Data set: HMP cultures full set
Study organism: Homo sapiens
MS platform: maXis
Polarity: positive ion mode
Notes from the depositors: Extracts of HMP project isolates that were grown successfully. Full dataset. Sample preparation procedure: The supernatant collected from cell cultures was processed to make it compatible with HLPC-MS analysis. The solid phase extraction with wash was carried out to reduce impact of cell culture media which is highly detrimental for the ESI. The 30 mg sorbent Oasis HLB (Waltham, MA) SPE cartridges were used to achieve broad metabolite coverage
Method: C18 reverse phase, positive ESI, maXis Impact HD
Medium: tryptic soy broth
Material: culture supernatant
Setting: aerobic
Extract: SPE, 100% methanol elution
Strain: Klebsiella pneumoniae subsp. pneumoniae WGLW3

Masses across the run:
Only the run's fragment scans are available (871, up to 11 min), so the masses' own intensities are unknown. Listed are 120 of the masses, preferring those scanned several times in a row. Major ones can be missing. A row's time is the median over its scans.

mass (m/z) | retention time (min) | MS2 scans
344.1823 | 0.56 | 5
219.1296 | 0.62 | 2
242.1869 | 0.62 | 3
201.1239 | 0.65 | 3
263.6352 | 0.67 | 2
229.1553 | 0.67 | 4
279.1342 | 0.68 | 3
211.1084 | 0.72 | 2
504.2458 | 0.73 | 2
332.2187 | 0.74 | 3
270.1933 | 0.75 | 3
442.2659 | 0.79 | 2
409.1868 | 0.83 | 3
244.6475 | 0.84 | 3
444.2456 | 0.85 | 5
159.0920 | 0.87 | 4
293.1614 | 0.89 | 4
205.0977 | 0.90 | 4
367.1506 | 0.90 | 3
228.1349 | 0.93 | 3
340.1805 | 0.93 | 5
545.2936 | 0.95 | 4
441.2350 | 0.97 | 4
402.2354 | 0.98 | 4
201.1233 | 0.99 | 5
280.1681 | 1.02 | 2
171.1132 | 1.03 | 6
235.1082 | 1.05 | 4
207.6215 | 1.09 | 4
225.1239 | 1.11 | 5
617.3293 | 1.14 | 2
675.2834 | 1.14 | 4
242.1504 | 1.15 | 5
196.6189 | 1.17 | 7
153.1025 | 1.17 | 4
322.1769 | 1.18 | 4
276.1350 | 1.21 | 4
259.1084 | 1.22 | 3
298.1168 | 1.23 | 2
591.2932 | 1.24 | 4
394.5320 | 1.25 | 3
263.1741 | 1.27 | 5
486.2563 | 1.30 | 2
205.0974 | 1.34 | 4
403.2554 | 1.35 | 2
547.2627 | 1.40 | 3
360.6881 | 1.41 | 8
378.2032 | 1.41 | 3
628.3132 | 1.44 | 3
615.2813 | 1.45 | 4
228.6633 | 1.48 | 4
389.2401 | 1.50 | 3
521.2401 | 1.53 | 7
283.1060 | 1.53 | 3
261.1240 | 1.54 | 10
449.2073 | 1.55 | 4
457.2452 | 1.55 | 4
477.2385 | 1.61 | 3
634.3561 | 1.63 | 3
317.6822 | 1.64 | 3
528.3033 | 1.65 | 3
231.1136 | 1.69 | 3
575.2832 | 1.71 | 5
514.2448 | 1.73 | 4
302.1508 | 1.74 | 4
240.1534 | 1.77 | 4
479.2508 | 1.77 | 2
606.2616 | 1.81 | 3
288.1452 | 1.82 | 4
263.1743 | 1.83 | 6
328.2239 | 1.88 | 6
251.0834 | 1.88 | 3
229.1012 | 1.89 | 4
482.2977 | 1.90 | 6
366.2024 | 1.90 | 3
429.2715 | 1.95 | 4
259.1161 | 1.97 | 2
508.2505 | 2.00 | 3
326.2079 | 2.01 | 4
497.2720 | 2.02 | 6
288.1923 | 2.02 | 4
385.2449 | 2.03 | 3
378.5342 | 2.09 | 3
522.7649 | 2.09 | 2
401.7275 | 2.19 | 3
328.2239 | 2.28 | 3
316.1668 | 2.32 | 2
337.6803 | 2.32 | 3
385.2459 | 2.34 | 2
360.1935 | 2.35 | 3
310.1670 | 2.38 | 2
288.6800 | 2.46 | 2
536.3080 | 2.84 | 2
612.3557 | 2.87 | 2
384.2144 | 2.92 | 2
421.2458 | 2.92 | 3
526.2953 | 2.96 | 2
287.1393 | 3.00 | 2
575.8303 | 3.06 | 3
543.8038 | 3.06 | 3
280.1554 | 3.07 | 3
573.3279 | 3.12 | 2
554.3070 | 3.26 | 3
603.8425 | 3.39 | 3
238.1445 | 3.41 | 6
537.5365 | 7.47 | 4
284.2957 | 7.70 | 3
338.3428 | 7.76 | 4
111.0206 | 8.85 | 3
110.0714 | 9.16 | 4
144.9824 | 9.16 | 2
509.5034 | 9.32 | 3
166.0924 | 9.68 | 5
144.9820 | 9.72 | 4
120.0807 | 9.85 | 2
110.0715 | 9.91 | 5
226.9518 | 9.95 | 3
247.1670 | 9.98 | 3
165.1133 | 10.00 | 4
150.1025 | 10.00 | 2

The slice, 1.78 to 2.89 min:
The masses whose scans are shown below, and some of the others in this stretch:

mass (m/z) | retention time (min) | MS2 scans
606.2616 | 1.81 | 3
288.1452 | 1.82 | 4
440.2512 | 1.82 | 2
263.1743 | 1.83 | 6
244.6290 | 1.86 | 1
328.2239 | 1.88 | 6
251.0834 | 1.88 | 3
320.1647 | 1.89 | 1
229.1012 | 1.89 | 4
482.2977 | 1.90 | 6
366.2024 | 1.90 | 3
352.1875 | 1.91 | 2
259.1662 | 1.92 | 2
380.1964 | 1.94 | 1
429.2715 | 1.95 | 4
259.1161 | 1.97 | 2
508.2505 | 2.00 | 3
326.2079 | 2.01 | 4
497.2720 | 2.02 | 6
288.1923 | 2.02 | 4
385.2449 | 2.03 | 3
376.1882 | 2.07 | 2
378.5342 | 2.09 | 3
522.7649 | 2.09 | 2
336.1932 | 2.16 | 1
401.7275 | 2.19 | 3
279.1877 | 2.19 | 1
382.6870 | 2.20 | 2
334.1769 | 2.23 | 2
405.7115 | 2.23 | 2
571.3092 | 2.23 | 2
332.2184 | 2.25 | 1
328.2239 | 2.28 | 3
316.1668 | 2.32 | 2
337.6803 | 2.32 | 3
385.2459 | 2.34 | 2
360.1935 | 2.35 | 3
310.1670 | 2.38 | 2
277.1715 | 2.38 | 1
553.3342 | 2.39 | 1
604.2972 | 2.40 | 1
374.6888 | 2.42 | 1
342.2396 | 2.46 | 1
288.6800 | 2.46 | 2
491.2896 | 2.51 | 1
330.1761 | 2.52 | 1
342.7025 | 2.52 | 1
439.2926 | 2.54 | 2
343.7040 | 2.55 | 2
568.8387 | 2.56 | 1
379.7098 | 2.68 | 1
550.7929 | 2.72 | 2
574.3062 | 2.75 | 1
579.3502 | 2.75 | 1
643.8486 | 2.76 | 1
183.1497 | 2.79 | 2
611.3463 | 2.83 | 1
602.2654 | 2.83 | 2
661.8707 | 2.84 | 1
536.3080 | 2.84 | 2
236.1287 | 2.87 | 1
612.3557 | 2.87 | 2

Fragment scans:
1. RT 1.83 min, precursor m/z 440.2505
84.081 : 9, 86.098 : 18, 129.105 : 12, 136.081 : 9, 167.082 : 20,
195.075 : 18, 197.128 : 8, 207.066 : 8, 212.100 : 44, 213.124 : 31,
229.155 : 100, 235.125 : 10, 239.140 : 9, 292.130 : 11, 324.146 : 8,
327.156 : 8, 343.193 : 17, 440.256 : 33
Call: Ion C20H34N5O6+, likely [M+H]+ of C20H33N5O6; structure open. This scan alone may not settle the call. (p = 0.93).
Structure candidates for C20H33N5O6 [M+H]+, most likely first:
  CC(C)CC(NC(=O)C1CCCN1C(=O)C(CC(N)=O)NC(=O)C1CCCN1)C(=O)O (in silico): 8%
  CCC(C)C(NC(=O)C1CCCN1C(=O)C(CC(N)=O)NC(=O)C1CCCN1)C(=O)O (in silico): 5%
  something else: 87%
Assigned peaks:
  84.081: C5H10N+
  167.082: C8H11N2O2+
  197.128: C10H17N2O2+
  213.124: C10H17N2O3+
  229.155: C11H21N2O3+
  239.140: C12H19N2O3+
  292.130: C14H18N3O4+
  327.156: C15H23N2O6+

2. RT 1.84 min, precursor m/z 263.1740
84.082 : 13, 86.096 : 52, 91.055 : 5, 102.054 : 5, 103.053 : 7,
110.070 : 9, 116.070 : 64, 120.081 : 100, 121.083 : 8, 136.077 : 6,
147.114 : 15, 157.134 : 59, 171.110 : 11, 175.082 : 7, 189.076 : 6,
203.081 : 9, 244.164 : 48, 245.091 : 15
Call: Tentative composition C15H23N2O2+. This scan alone may not settle the call. (p = 0.68).
Assigned peaks:
  84.082: C5H10N+
  86.096: C5H12N+
  91.055: C7H7+
  102.054: C4H8NO2+
  103.053: C8H7+
  116.070: C5H10NO2+
  136.077: C8H10NO+
  147.114: C6H15N2O2+
  157.134: C8H17N2O+

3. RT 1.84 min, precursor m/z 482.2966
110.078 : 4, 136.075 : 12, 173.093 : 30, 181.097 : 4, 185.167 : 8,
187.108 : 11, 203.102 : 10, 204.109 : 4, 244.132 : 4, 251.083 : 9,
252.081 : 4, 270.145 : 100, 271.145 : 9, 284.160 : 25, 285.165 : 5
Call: Ion C23H40N5O6+, likely [M+H]+ of C23H39N5O6; structure open. (p = 0.92). Likely class: Polypeptides. This scan alone may not settle the call.
Assigned peaks:
  136.075: C8H10NO+
  173.093: C7H13N2O3+
  187.108: C8H15N2O3+
  203.102: C8H15N2O4+
  251.083: C15H11N2O2+
  270.145: C12H20N3O4+
  284.160: C13H22N3O4+

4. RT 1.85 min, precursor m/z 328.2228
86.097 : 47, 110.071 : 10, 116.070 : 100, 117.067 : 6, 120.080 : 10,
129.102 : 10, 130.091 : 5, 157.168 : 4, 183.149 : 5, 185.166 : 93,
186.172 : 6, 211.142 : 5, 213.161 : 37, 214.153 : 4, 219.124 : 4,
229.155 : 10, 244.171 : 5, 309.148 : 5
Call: Ion C16H30N3O4+, likely [M+H]+ of C16H29N3O4; structure open. (p = 0.95). Likely class: Carboxylic acids and derivatives.
Structure candidates for C16H29N3O4 [M+H]+, most likely first:
  Val-Leu-Pro, CC(C)CC(NC(=O)C(N)C(C)C)C(=O)N1CCCC1C(=O)O: 29%
  Val-Ile-Pro, CCC(C)C(NC(=O)C(N)C(C)C)C(=O)N1CCCC1C(=O)O: 15%
  Ile-Val-Pro, CCC(C)C(N)C(=O)NC(C(=O)N1CCCC1C(=O)O)C(C)C: 3%
  Leu-Val-Pro, CC(C)CC(N)C(=O)NC(C(=O)N1CCCC1C(=O)O)C(C)C: 3%
  something else: 50%
Assigned peaks:
  86.097: C5H12N+
  110.071: C5H8N3+
  116.070: C5H10NO2+
  117.067: C4H9N2O2+
  129.102: C6H13N2O+
  183.149: C10H19N2O+
  185.166: C10H21N2O+
  213.161: C11H21N2O2+
  229.155: C11H21N2O3+ (C5H9NO lost)

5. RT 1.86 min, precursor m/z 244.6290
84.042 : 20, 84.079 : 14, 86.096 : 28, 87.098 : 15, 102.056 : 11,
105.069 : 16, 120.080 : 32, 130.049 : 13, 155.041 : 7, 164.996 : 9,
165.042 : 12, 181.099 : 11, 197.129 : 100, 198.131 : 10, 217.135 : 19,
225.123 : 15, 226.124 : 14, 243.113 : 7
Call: Unassigned.

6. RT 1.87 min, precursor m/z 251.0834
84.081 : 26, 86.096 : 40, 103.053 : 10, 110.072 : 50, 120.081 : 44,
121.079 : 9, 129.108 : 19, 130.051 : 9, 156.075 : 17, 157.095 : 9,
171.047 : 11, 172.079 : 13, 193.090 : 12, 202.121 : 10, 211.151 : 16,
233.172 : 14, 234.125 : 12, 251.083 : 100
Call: Low-mass fragments fit 130.051 C5H8NO3+, 86.096 C5H12N+, 84.081 C5H10N+.

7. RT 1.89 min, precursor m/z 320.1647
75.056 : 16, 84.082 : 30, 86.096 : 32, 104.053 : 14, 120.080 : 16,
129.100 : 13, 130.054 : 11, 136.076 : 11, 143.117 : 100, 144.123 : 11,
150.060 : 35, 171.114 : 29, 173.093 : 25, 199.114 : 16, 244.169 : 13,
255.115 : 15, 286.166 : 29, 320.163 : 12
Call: Tentative composition C13H26N3O4S+. (p = 0.65).
Structure candidates for C13H25N3O4S [M+H]+, most likely first:
  Gly-Leu-Met, CSCCC(NC(=O)C(CC(C)C)NC(=O)CN)C(=O)O: 14%
  Ala-Val-Met, CSCCC(NC(=O)C(NC(=O)C(C)N)C(C)C)C(=O)O: 10%
  Leu-Gly-Met, CSCCC(NC(=O)CNC(=O)C(N)CC(C)C)C(=O)O: 9%
  Gly-Ile-Met, CCC(C)C(NC(=O)CN)C(=O)NC(CCSC)C(=O)O: 6%
  something else: 61%
Assigned peaks:
  75.056: C2H7N2O+
  84.082: C5H10N+
  86.096: C5H12N+
  104.053: C4H10NS+
  130.054: C8H6N2+•
  136.076: C8H10NO+
  143.117: C7H15N2O+
  173.093: C7H13N2O3+
  255.115: C12H19N2O2S+
  320.163: C13H26N3O4S+ precursor

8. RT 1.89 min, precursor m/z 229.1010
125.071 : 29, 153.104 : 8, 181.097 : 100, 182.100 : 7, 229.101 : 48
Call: [M+H]+ of C10H16N2O2S; a weak lead is cyclo(methionylpropyl), CSCCC1NC(=O)C2CCCN2C1=O or something close to it. (p = 0.60).
Assigned peaks:
  125.071: C6H9N2O+
  181.097: C9H13N2O2+ (CH4S lost)
  229.101: C10H17N2O2S+ precursor

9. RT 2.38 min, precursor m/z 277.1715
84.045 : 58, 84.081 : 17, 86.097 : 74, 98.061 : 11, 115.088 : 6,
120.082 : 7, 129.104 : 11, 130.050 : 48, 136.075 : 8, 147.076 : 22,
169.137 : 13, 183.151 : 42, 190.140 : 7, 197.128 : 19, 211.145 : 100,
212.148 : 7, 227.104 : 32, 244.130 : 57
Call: Low-mass fragments fit 115.088 C5H11N2O+, 98.061 C5H8NO+, 86.097 C5H12N+, 84.081 C5H10N+, 84.045 C4H6NO+.

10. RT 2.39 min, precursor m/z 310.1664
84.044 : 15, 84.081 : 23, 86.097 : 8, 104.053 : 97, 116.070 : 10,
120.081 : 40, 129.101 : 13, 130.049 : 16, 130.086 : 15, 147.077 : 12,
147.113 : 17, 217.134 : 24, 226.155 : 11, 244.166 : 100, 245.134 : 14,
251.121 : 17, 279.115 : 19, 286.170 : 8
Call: Low-mass fragments fit 116.070 C5H10NO2+, 86.097 C5H12N+, 84.081 C5H10N+.

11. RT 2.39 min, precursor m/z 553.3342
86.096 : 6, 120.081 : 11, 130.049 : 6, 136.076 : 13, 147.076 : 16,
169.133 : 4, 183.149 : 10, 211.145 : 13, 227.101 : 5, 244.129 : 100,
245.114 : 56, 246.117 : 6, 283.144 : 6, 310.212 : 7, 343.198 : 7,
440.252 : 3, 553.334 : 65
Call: [M+H]+ of C26H44N6O7; a weak lead is CC(C)CC(N)C(=O)N1CCCC1C(=O)NC(C(=O)N1CCCC1C(=O)NC(CCC(N)=O)C(=O)O)C(C)C or something close to it. (p = 0.58).
Assigned peaks:
  86.096: C5H12N+
  130.049: C5H8NO3+
  136.076: C8H10NO+
  147.076: C5H11N2O3+
  183.149: C10H19N2O+
  211.145: C11H19N2O2+
  244.129: C10H18N3O4+
  283.144: C17H19N2O2+
  310.212: C16H28N3O3+
  343.198: C15H27N4O5+
  553.334: C26H45N6O7+ precursor

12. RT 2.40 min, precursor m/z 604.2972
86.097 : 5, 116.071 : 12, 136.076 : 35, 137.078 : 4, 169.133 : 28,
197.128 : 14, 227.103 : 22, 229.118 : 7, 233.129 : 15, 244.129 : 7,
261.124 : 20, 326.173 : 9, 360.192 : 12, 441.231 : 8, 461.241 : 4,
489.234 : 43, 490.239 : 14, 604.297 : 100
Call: Likely beta-casochemotide-1, CC(C)C(NC(=O)C1CCCN1C(=O)C(N)Cc1ccc(O)cc1)C(=O)NC(CCC(=O)O)C(=O)N1CCCC1C(=O)O or a close isomer (C29H41N5O9, [M+H]+). (p = 0.71). Likely class: Polypeptides.
Assigned peaks:
  86.097: C5H12N+
  116.071: C5H10NO2+
  136.076: C8H10NO+
  169.133: C9H17N2O+
  197.128: C10H17N2O2+
  227.103: C10H15N2O4+
  229.118: C10H17N2O4+
  233.129: C13H17N2O2+
  244.129: C10H18N3O4+
  261.124: C14H17N2O3+
  360.192: C19H26N3O4+
  489.234: C24H33N4O7+
  604.297: C29H42N5O9+ precursor

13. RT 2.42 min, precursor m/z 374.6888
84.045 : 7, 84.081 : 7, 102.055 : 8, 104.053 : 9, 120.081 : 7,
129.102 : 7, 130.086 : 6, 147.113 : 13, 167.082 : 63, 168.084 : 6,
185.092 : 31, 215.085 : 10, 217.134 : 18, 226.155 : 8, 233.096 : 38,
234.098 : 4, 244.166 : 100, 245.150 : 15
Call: Low-mass fragments fit 102.055 C4H8NO2+, 84.081 C5H10N+, 84.045 C4H6NO+.

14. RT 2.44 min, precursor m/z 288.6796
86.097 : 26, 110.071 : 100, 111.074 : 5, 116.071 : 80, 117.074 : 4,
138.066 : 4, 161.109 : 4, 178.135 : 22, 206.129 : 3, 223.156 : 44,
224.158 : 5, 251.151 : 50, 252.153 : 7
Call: Low-mass fragments fit 86.097 C5H12N+.

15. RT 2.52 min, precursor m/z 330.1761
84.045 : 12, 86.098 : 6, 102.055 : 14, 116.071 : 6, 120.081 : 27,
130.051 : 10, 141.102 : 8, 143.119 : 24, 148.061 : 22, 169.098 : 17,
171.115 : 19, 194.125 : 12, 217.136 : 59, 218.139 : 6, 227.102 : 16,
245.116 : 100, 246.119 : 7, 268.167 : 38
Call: Low-mass fragments fit 116.071 C5H10NO2+, 102.055 C4H8NO2+, 86.098 C5H12N+, 84.045 C4H6NO+.

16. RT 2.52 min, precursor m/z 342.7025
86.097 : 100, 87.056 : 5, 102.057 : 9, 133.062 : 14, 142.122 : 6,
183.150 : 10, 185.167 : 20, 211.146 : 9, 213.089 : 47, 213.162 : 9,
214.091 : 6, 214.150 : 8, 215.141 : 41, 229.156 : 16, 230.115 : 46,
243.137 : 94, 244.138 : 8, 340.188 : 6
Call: Low-mass fragments fit 87.056 C3H7N2O+, 86.097 C5H12N+.

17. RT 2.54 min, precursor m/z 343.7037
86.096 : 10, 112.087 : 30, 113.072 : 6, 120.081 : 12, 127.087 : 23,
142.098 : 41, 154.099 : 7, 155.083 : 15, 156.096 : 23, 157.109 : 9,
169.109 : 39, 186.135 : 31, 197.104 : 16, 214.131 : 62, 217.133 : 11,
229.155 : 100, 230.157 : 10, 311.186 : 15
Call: Low-mass fragments fit 113.072 C5H9N2O+, 86.096 C5H12N+.

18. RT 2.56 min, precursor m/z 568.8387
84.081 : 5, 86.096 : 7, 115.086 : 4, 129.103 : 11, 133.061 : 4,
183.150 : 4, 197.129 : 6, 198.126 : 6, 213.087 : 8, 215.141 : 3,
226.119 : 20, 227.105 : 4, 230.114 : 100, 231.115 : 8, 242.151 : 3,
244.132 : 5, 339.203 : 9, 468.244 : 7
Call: Low-mass fragments fit 129.103 C6H13N2O+, 86.096 C5H12N+, 84.081 C5H10N+.

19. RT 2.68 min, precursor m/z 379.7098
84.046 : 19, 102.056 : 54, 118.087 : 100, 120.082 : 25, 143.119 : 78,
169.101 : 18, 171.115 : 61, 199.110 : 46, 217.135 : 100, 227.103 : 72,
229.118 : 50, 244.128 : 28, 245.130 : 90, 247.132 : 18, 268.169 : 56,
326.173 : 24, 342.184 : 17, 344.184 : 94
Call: Low-mass fragments fit 118.087 C5H12NO2+, 102.056 C4H8NO2+.

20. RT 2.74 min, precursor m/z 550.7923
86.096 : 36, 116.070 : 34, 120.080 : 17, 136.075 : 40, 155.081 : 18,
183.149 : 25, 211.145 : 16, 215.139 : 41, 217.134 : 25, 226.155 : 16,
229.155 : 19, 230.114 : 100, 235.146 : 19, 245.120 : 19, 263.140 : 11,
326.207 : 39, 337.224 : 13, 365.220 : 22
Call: Low-mass fragments fit 116.070 C5H10NO2+, 86.096 C5H12N+.

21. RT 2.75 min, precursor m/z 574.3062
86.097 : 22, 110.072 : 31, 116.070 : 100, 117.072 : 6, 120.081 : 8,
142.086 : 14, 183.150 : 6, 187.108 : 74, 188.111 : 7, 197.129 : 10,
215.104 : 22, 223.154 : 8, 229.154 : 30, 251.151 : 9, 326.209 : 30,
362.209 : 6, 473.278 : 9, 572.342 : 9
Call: Tentative composition C25H44N5O10+. This spectrum alone may not be enough to confirm it. (p = 0.59).
Assigned peaks:
  86.097: C5H12N+
  110.072: C5H8N3+
  116.070: C5H10NO2+
  142.086: C7H12NO2+
  183.150: C10H19N2O+
  187.108: C8H15N2O3+
  197.129: C10H17N2O2+
  215.104: C9H15N2O4+
  229.154: C11H21N2O3+

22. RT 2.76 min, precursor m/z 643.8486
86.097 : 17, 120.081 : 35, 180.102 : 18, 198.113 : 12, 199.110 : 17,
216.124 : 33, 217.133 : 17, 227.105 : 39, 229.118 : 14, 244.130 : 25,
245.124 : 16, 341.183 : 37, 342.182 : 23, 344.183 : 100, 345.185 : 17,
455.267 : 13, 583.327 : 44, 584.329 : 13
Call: Low-mass fragments fit 86.097 C5H12N+.

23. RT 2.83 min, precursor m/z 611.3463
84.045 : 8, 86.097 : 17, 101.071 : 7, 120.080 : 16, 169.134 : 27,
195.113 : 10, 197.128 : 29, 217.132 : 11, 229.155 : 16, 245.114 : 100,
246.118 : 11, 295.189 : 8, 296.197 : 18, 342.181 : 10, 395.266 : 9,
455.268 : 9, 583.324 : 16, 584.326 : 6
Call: Low-mass fragments fit 101.071 C4H9N2O+, 86.097 C5H12N+, 84.045 C4H6NO+.

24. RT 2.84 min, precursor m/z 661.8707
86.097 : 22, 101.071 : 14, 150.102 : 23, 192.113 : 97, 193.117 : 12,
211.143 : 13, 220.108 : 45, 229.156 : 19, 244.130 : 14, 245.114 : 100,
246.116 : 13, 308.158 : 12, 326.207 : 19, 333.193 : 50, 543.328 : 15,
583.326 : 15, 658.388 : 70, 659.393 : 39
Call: Low-mass fragments fit 101.071 C4H9N2O+, 86.097 C5H12N+.

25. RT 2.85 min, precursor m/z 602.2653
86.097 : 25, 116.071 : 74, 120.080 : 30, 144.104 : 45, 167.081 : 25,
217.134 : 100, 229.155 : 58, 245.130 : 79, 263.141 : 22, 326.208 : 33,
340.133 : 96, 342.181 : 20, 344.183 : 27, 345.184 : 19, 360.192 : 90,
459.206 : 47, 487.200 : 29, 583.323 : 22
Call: Ion C29H40N5O7S+, likely [M+H]+ of C29H39N5O7S; structure open. (p = 0.92). Likely class: Polypeptides. This scan alone may not settle the call.
Structure candidates for C29H39N5O7S [M+H]+, most likely first:
  CSCCC(NC(=O)C1CCC(=O)N1)C(=O)N1CCCC1C(=O)NC(Cc1ccccc1)C(=O)N1CCCC1C(=O)O (in silico): 19%
  something else: 81%
Assigned peaks:
  86.097: C5H12N+
  116.071: C5H10NO2+
  167.081: C8H11N2O2+
  217.134: C13H17N2O+
  229.155: C11H21N2O3+
  245.130: C14H17N2O2+
  326.208: C16H28N3O4+
  340.133: C15H22N3O4S+

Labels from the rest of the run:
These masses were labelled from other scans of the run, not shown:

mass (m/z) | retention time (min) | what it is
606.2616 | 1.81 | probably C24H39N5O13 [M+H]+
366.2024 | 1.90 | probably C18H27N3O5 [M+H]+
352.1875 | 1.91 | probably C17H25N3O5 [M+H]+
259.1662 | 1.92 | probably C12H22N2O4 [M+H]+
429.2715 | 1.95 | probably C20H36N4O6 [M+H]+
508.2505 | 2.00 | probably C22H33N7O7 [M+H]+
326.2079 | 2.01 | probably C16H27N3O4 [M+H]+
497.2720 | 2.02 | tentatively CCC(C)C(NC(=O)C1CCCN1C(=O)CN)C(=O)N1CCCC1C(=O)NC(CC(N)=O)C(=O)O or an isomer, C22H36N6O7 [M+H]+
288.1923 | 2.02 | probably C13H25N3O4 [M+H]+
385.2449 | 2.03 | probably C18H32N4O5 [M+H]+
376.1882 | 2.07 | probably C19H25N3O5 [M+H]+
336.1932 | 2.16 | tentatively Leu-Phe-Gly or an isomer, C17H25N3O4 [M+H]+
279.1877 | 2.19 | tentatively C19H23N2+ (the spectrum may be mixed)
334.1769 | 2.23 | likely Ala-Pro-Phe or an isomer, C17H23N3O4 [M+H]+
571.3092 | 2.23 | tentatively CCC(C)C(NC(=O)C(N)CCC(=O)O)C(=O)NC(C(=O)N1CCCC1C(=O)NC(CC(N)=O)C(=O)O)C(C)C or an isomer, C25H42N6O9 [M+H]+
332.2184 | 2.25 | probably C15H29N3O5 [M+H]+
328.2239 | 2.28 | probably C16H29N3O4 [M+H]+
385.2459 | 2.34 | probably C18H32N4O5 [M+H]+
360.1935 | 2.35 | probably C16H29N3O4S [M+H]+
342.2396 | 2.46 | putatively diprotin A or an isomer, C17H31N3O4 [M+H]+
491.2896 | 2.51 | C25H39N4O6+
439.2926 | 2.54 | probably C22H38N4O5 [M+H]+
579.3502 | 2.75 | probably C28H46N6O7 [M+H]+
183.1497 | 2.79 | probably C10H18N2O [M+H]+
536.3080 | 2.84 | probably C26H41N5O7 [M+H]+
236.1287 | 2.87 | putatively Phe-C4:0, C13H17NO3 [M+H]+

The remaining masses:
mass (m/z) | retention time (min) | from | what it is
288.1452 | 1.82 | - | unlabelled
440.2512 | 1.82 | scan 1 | probably C20H33N5O6 [M+H]+
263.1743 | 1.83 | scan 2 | tentatively C15H23N2O2+
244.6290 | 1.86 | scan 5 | unlabelled
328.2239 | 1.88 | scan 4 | probably C16H29N3O4 [M+H]+
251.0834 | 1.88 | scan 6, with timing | probably [M+Na]+ of the molecule that gives 229.1012 (tentatively cyclo(methionylpropyl) or an isomer)
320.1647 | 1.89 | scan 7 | tentatively C13H26N3O4S+
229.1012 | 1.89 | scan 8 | tentatively cyclo(methionylpropyl) or an isomer, C10H16N2O2S [M+H]+
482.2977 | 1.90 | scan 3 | probably C23H39N5O6 [M+H]+
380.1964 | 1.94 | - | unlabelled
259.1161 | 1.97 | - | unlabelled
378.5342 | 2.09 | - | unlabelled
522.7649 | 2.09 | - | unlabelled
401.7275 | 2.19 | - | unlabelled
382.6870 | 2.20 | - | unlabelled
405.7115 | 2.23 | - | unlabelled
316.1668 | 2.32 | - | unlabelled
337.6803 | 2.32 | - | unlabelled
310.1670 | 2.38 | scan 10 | unlabelled
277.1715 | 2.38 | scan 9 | unlabelled
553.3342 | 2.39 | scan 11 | tentatively CC(C)CC(N)C(=O)N1CCCC1C(=O)NC(C(=O)N1CCCC1C(=O)NC(CCC(N)=O)C(=O)O)C(C)C or an isomer, C26H44N6O7 [M+H]+
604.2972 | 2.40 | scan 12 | likely beta-casochemotide-1 or an isomer, C29H41N5O9 [M+H]+
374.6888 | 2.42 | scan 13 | unlabelled
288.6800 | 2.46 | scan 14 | unlabelled
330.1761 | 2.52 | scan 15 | unlabelled
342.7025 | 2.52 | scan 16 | unlabelled
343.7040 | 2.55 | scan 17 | unlabelled
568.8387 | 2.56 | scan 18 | unlabelled
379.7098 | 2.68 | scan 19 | unlabelled
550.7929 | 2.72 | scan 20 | unlabelled
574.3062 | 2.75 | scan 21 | tentatively C25H44N5O10+
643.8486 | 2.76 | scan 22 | unlabelled
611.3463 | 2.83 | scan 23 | unlabelled
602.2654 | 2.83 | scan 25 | probably C29H39N5O7S [M+H]+
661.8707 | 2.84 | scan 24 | unlabelled
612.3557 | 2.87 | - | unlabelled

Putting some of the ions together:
- At 1.89 min, 2 masses probably come from one molecule, tentatively cyclo(methionylpropyl) or an isomer (C10H16N2O2S): 229.1012 [M+H]+ and 251.0834 [M+Na]+.